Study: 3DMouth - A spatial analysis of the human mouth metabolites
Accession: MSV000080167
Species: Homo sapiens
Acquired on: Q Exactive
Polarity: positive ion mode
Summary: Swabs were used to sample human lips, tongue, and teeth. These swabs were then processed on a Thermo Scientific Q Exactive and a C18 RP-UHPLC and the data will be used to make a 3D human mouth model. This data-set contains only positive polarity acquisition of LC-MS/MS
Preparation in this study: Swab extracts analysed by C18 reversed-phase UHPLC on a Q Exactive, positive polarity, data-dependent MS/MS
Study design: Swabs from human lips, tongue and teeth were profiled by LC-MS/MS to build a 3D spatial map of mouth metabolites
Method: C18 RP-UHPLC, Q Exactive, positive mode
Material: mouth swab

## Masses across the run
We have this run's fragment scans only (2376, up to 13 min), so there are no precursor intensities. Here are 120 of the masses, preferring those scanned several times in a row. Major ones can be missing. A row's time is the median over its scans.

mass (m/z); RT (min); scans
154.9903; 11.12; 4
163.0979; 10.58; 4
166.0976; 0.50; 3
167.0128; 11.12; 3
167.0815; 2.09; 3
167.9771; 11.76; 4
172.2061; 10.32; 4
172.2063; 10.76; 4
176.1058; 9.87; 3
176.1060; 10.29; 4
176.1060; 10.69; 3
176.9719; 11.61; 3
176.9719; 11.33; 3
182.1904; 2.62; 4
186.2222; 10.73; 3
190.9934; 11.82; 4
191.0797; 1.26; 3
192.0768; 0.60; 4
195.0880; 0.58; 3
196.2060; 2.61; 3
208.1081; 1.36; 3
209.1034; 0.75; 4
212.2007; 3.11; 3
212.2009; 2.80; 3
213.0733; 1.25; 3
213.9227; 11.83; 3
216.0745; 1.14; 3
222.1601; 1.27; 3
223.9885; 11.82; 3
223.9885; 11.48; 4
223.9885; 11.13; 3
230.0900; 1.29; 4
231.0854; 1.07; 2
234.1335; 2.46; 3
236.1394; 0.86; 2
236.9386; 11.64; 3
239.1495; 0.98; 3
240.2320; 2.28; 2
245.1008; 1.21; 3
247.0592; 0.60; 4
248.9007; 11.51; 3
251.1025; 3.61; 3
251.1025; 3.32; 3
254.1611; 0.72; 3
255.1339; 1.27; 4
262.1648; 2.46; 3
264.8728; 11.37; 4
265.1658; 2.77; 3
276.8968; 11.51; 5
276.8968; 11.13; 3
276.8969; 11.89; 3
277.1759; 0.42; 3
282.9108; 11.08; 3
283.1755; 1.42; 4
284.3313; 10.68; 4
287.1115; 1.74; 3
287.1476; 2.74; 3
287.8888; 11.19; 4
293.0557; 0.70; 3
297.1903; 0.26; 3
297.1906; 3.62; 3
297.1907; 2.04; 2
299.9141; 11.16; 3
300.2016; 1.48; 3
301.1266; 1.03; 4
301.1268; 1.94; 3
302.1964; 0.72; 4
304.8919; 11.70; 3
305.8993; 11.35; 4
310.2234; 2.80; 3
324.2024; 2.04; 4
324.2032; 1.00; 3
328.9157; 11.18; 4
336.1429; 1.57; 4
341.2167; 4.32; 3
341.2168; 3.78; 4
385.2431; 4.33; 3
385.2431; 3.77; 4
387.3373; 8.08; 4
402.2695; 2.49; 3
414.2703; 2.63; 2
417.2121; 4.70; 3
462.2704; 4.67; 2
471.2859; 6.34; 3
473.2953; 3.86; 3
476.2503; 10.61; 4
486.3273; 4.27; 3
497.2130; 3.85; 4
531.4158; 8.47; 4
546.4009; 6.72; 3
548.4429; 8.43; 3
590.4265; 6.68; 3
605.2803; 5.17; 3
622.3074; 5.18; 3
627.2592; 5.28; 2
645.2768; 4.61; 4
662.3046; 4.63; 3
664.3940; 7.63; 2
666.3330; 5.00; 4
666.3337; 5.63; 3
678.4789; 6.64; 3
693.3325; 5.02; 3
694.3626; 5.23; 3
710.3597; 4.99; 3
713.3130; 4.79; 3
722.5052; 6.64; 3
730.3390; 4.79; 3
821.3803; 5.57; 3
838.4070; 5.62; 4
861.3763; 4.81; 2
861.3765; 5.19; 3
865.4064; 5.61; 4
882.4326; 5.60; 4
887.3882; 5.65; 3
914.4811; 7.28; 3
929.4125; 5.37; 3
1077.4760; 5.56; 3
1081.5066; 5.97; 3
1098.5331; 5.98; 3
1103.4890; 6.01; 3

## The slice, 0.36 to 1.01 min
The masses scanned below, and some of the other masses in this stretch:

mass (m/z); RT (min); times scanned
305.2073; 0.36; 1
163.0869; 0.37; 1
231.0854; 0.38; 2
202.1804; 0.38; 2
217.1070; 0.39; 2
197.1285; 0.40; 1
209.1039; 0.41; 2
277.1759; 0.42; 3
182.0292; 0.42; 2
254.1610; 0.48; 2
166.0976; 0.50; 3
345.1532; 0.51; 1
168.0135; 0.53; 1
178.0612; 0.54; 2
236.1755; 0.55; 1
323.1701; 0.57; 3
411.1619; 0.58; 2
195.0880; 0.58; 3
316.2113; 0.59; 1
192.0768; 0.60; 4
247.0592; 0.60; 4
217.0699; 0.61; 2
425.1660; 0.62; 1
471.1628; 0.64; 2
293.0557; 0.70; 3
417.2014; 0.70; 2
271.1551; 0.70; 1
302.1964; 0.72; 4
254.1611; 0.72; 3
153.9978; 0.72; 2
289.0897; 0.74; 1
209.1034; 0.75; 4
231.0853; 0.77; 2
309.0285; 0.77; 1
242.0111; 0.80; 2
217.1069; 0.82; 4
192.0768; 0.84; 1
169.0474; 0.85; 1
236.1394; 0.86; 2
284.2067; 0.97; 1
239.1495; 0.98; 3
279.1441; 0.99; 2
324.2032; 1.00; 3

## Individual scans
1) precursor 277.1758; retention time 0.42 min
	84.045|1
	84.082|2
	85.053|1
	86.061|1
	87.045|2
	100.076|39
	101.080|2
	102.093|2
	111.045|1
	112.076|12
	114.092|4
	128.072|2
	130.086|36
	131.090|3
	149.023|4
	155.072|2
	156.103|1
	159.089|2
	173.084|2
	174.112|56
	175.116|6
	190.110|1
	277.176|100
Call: Ion C12H25N2O5+, likely [M+H]+ of C12H24N2O5; structure open. Estimated probability 0.92. Class: Oxazinanes.
Assigned peaks: 87.045 C4H7O2+ | 100.076 C5H10NO+ | 112.076 C6H10NO+ | 114.092 C6H12NO+ | 128.072 C6H10NO2+ | 130.086 C6H12NO2+ | 149.023 C8H5O3+ | 174.112 C8H16NO3+ | 277.176 precursor
Candidates for C12H24N2O5 [M+H]+, with the chance of each: [O-][N+]1(CCOCC[N+]2([O-])CCOCC2)CCOCC1 (in silico): 15% | 4-[2-(2-morpholin-4-yloxyethoxy)ethoxy]morpholine, C(CON1CCOCC1)OCCON1CCOCC1: 4% | none of these: 81%

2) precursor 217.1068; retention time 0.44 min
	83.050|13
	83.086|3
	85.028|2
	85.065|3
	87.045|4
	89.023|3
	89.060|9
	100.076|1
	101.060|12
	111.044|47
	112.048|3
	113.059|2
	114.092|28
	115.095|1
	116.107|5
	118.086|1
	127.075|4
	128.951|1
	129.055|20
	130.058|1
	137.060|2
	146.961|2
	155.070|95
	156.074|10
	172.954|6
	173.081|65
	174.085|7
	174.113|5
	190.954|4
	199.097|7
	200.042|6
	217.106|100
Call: The ion is C10H17O5+. Estimated probability 0.99.
Assigned peaks: 83.050 C5H7O+ | 87.045 C4H7O2+ | 89.060 C4H9O2+ | 101.060 C5H9O2+ | 111.044 C6H7O2+ | 127.075 C7H11O2+ (C3H6O3 lost) | 129.055 C6H9O3+ (C4H8O2 lost) | 199.097 C10H15O4+ (H2O lost) | 217.106 precursor

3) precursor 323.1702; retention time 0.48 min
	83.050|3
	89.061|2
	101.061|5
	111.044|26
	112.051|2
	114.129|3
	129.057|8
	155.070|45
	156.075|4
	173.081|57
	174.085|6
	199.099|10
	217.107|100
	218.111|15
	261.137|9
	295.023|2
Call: The ion is C14H27O8+. Estimated probability 0.98. Class: Fatty Acyls.
Assigned peaks: 101.061 C5H9O2+ | 111.044 C6H7O2+ | 129.057 C6H9O3+ | 217.107 C10H17O5+ | 261.137 C12H21O6+ (C2H6O2 lost)

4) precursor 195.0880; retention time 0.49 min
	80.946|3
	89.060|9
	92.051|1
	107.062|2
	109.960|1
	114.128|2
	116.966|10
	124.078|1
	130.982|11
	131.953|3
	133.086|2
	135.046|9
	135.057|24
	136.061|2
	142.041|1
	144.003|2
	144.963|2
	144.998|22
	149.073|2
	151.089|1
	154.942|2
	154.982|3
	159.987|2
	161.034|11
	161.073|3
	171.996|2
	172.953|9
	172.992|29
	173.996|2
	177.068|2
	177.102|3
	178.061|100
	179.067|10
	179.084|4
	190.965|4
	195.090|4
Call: The ion is C8H11N4O2+. Estimated probability 1.00.
Assigned peaks: 135.057 C7H7N2O+ (CH4N2O lost) | 178.061 C8H8N3O2+ (NH3 lost) | 195.090 precursor
Candidates for C8H10N4O2 [M+H]+, with the chance of each: [3-(carbamoylamino)phenyl]urea, NC(=O)Nc1cccc(NC(N)=O)c1: 38% | 3-(2-carbamoylhydrazinyl)benzamide, NC(=O)NNc1cccc(C(N)=O)c1: 4% | none of these: 58%

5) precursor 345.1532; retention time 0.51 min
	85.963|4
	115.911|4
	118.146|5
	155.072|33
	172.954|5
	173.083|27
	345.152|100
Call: The ion is C14H26NaO8+. Estimated probability 0.97. Class: Fatty Acyls. This ion alone may not settle the call.

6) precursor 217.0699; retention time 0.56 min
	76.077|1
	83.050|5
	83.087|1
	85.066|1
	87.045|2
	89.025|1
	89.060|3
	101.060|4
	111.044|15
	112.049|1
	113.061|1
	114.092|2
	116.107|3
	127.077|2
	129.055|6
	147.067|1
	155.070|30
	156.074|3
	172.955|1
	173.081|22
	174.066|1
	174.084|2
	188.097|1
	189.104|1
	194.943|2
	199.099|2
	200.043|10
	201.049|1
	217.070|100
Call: The ion is C8H10N4NaO2+. This ion alone may not settle the call. Estimated probability 0.98.
Assigned peaks: 83.050 C5H7O+ | 87.045 C4H7O2+ | 101.060 C5H9O2+ | 111.044 C6H7O2+ | 200.043 C8H7N3NaO2+ (NH3 lost) | 217.070 precursor

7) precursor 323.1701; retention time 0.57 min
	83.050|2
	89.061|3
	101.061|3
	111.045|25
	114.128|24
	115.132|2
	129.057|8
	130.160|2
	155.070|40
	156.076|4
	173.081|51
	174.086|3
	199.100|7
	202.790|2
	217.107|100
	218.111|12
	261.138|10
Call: The ion is C14H27O8+. Estimated probability 0.98. Class: Fatty Acyls.
Assigned peaks: 111.045 C6H7O2+ | 129.057 C6H9O3+ | 217.107 C10H17O5+ | 261.138 C12H21O6+ (C2H6O2 lost)

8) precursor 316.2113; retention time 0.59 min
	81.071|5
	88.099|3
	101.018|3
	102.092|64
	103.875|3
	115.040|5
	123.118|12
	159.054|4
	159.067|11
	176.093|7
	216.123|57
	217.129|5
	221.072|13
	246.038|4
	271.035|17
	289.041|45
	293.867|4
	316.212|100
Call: Ion C16H30NO5+, likely [M+H]+ of C16H29NO5; structure open. Estimated probability 0.93.
Assigned peaks: 81.071 C6H9+ | 102.092 C5H12NO+ | 115.040 C5H7O3+ | 123.118 C9H15+ | 159.067 C7H11O4+ | 176.093 C7H14NO4+ | 216.123 C10H18NO4+ | 316.212 precursor
Candidates for C16H29NO5 [M+H]+, with the chance of each: COC(=O)CCC(=O)OCCN1C(C)(C)CC(O)CC1(C)C: 37% | C=C(CC(=O)OC)OOCCN1C(C)(C)CC(O)CC1(C)C: 4% | CC1(C)CC(O)CC(C)(C)N1CCOC(=O)CCCC(=O)O (in silico): 3% | none of these: 56%

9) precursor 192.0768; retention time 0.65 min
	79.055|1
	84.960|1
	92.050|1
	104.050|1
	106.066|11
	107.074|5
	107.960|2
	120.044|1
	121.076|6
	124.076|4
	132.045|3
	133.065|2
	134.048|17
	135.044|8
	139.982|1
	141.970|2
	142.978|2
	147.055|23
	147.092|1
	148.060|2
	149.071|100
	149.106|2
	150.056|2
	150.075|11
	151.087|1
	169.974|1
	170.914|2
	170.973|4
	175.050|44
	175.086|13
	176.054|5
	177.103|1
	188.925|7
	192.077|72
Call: The ion is C9H10N3O2+. Estimated probability 1.00.
Assigned peaks: 106.066 C7H8N+ (C2H2N2O2 lost) | 121.076 C7H9N2+ (C2HNO2 lost) | 135.044 C8H7O2+ (CH3N3 lost) | 147.055 C8H7N2O+ (CH3NO lost) | 149.071 C8H9N2O+ (HNCO lost) | 175.050 C9H7N2O2+ (NH3 lost) | 192.077 precursor

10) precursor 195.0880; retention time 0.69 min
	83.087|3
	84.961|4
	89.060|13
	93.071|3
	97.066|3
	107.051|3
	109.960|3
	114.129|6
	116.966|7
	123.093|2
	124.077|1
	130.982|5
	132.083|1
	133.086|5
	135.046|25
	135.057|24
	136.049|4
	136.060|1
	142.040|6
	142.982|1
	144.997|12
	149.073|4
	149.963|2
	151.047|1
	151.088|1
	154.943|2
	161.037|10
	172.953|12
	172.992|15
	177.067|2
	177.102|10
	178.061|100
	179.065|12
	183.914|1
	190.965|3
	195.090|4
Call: The ion is C8H11N4O2+. Estimated probability 0.91.
Assigned peaks: 135.057 C7H7N2O+ (CH4N2O lost) | 178.061 C8H8N3O2+ (NH3 lost) | 195.090 precursor

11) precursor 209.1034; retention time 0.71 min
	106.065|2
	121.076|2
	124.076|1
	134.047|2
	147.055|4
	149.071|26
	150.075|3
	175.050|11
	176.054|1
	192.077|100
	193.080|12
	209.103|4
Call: The ion is C9H13N4O2+. Estimated probability 1.00.
Assigned peaks: 149.071 C8H9N2O+ (CH4N2O lost) | 192.077 C9H10N3O2+ (NH3 lost) | 209.103 precursor

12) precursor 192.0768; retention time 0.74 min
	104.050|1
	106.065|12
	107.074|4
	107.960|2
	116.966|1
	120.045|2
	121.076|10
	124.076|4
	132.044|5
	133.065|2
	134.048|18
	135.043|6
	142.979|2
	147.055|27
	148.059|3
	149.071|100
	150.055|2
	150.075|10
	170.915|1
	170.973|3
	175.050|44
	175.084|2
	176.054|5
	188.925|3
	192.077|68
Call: The ion is C9H10N3O2+. Estimated probability 1.00.
Assigned peaks: 106.065 C7H8N+ (C2H2N2O2 lost) | 121.076 C7H9N2+ (C2HNO2 lost) | 124.076 C7H10NO+ (C2N2O lost) | 132.044 C8H6NO+ (CH4N2O lost) | 147.055 C8H7N2O+ (CH3NO lost) | 149.071 C8H9N2O+ (HNCO lost) | 175.050 C9H7N2O2+ (NH3 lost) | 192.077 precursor

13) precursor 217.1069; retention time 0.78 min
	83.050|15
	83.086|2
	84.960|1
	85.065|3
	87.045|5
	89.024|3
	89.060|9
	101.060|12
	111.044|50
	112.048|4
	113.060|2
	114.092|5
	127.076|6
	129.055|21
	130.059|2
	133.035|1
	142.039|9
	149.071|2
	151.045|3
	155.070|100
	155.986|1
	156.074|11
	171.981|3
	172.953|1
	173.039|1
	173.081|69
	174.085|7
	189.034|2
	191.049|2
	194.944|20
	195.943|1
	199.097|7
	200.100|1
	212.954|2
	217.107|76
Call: The ion is C10H17O5+. Estimated probability 0.99.
Assigned peaks: 83.050 C5H7O+ | 87.045 C4H7O2+ | 89.060 C4H9O2+ | 101.060 C5H9O2+ | 111.044 C6H7O2+ | 127.076 C7H11O2+ (C3H6O3 lost) | 129.055 C6H9O3+ (C4H8O2 lost) | 199.097 C10H15O4+ (H2O lost) | 217.107 precursor

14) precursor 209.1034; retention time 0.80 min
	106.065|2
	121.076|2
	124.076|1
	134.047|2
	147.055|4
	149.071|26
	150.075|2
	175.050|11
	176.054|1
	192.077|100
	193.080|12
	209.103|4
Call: The ion is C9H13N4O2+. Estimated probability 1.00.
Assigned peaks: 149.071 C8H9N2O+ (CH4N2O lost) | 192.077 C9H10N3O2+ (NH3 lost) | 209.103 precursor

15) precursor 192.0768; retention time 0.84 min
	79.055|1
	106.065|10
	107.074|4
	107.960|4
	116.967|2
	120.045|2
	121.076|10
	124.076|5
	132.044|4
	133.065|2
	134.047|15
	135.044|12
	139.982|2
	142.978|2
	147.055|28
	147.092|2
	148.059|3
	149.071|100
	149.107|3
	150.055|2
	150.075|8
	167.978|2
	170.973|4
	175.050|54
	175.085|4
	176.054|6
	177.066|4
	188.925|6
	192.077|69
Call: The ion is C9H10N3O2+. Estimated probability 1.00.
Assigned peaks: 106.065 C7H8N+ (C2H2N2O2 lost) | 121.076 C7H9N2+ (C2HNO2 lost) | 124.076 C7H10NO+ (C2N2O lost) | 132.044 C8H6NO+ (CH4N2O lost) | 135.044 C8H7O2+ (CH3N3 lost) | 147.055 C8H7N2O+ (CH3NO lost) | 149.071 C8H9N2O+ (HNCO lost) | 175.050 C9H7N2O2+ (NH3 lost) | 192.077 precursor

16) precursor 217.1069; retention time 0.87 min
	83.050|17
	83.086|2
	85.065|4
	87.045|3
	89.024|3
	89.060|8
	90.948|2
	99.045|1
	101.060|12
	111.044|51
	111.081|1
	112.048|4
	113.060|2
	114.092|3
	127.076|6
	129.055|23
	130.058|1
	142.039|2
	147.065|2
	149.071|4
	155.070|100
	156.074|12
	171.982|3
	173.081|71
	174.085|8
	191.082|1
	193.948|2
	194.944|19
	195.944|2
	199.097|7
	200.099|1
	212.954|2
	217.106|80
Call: The ion is C10H17O5+. Estimated probability 0.99.
Assigned peaks: 83.050 C5H7O+ | 89.060 C4H9O2+ | 101.060 C5H9O2+ | 111.044 C6H7O2+ | 127.076 C7H11O2+ (C3H6O3 lost) | 129.055 C6H9O3+ (C4H8O2 lost) | 199.097 C10H15O4+ (H2O lost) | 217.106 precursor

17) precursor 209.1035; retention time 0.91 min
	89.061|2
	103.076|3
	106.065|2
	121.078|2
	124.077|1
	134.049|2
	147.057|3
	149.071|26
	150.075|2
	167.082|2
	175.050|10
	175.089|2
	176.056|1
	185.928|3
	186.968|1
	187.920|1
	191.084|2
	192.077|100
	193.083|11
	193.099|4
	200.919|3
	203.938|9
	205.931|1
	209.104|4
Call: The ion is C9H13N4O2+. Estimated probability 1.00.
Assigned peaks: 149.071 C8H9N2O+ (CH4N2O lost) | 192.077 C9H10N3O2+ (NH3 lost) | 209.104 precursor
Candidates, with the chance of each: [3-(carbamoylamino)-4-methylphenyl]urea, Cc1ccc(NC(N)=O)cc1NC(N)=O as [M+H]+: 19% | [3-(carbamoylamino)-2-methylphenyl]urea, Cc1c(NC(N)=O)cccc1NC(N)=O as [M+H]+: 6% | (3-isocyanato-4-methylphenyl)urea, Cc1ccc(NC(N)=O)cc1N=C=O as [M+NH4]+: 5% | none of these: 70%

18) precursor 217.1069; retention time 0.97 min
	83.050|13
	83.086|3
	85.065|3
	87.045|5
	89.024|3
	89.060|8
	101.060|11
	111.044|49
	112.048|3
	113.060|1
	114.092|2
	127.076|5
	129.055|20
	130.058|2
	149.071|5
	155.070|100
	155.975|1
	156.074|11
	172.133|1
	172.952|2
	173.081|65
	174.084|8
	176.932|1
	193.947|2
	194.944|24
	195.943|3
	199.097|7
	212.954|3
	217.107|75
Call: The ion is C10H17O5+. Estimated probability 0.99.
Assigned peaks: 83.050 C5H7O+ | 87.045 C4H7O2+ | 89.060 C4H9O2+ | 101.060 C5H9O2+ | 111.044 C6H7O2+ | 127.076 C7H11O2+ (C3H6O3 lost) | 129.055 C6H9O3+ (C4H8O2 lost) | 199.097 C10H15O4+ (H2O lost) | 217.107 precursor

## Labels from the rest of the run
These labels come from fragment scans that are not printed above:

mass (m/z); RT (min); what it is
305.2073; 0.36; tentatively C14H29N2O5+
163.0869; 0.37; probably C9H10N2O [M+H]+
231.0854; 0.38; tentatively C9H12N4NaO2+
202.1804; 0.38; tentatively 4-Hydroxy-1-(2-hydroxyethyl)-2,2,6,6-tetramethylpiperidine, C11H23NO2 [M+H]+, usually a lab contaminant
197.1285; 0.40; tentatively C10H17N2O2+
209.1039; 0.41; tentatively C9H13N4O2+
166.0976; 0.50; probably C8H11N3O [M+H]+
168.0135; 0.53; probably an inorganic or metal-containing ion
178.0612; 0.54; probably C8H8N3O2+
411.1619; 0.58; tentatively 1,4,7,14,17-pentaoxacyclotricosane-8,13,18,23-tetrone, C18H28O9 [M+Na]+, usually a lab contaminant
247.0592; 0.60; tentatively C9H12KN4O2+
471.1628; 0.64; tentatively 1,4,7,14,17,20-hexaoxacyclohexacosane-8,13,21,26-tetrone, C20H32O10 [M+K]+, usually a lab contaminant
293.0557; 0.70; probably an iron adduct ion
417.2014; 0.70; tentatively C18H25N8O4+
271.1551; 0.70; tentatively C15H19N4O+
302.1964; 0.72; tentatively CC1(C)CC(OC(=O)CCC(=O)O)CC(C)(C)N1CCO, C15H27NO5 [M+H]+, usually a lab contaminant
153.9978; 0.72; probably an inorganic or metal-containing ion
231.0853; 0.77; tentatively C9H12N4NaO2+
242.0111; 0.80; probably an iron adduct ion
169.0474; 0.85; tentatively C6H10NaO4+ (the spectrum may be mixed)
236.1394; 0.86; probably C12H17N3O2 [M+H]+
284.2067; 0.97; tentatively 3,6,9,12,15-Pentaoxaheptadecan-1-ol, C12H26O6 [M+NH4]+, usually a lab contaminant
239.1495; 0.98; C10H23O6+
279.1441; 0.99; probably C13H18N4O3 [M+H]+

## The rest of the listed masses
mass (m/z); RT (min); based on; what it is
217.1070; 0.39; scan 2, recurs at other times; C10H17O5+ (perhaps background, or a peak's tail)
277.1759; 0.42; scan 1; probably C12H24N2O5 [M+H]+
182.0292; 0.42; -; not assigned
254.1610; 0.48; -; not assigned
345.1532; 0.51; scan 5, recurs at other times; probably C14H26NaO8+ (perhaps background, or a peak's tail)
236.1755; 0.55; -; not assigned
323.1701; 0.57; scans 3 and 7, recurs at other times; C14H27O8+ (perhaps background, or a peak's tail)
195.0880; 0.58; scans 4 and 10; C8H11N4O2+
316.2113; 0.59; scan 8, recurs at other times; probably C16H29NO5 [M+H]+ (perhaps background, or a peak's tail)
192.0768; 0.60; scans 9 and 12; C9H10N3O2+
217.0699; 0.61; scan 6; probably C8H10N4NaO2+
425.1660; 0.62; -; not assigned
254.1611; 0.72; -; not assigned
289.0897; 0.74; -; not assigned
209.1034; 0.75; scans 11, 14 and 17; C9H13N4O2+
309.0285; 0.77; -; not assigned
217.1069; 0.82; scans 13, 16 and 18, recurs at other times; C10H17O5+ (perhaps background, or a peak's tail)
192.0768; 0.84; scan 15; C9H10N3O2+
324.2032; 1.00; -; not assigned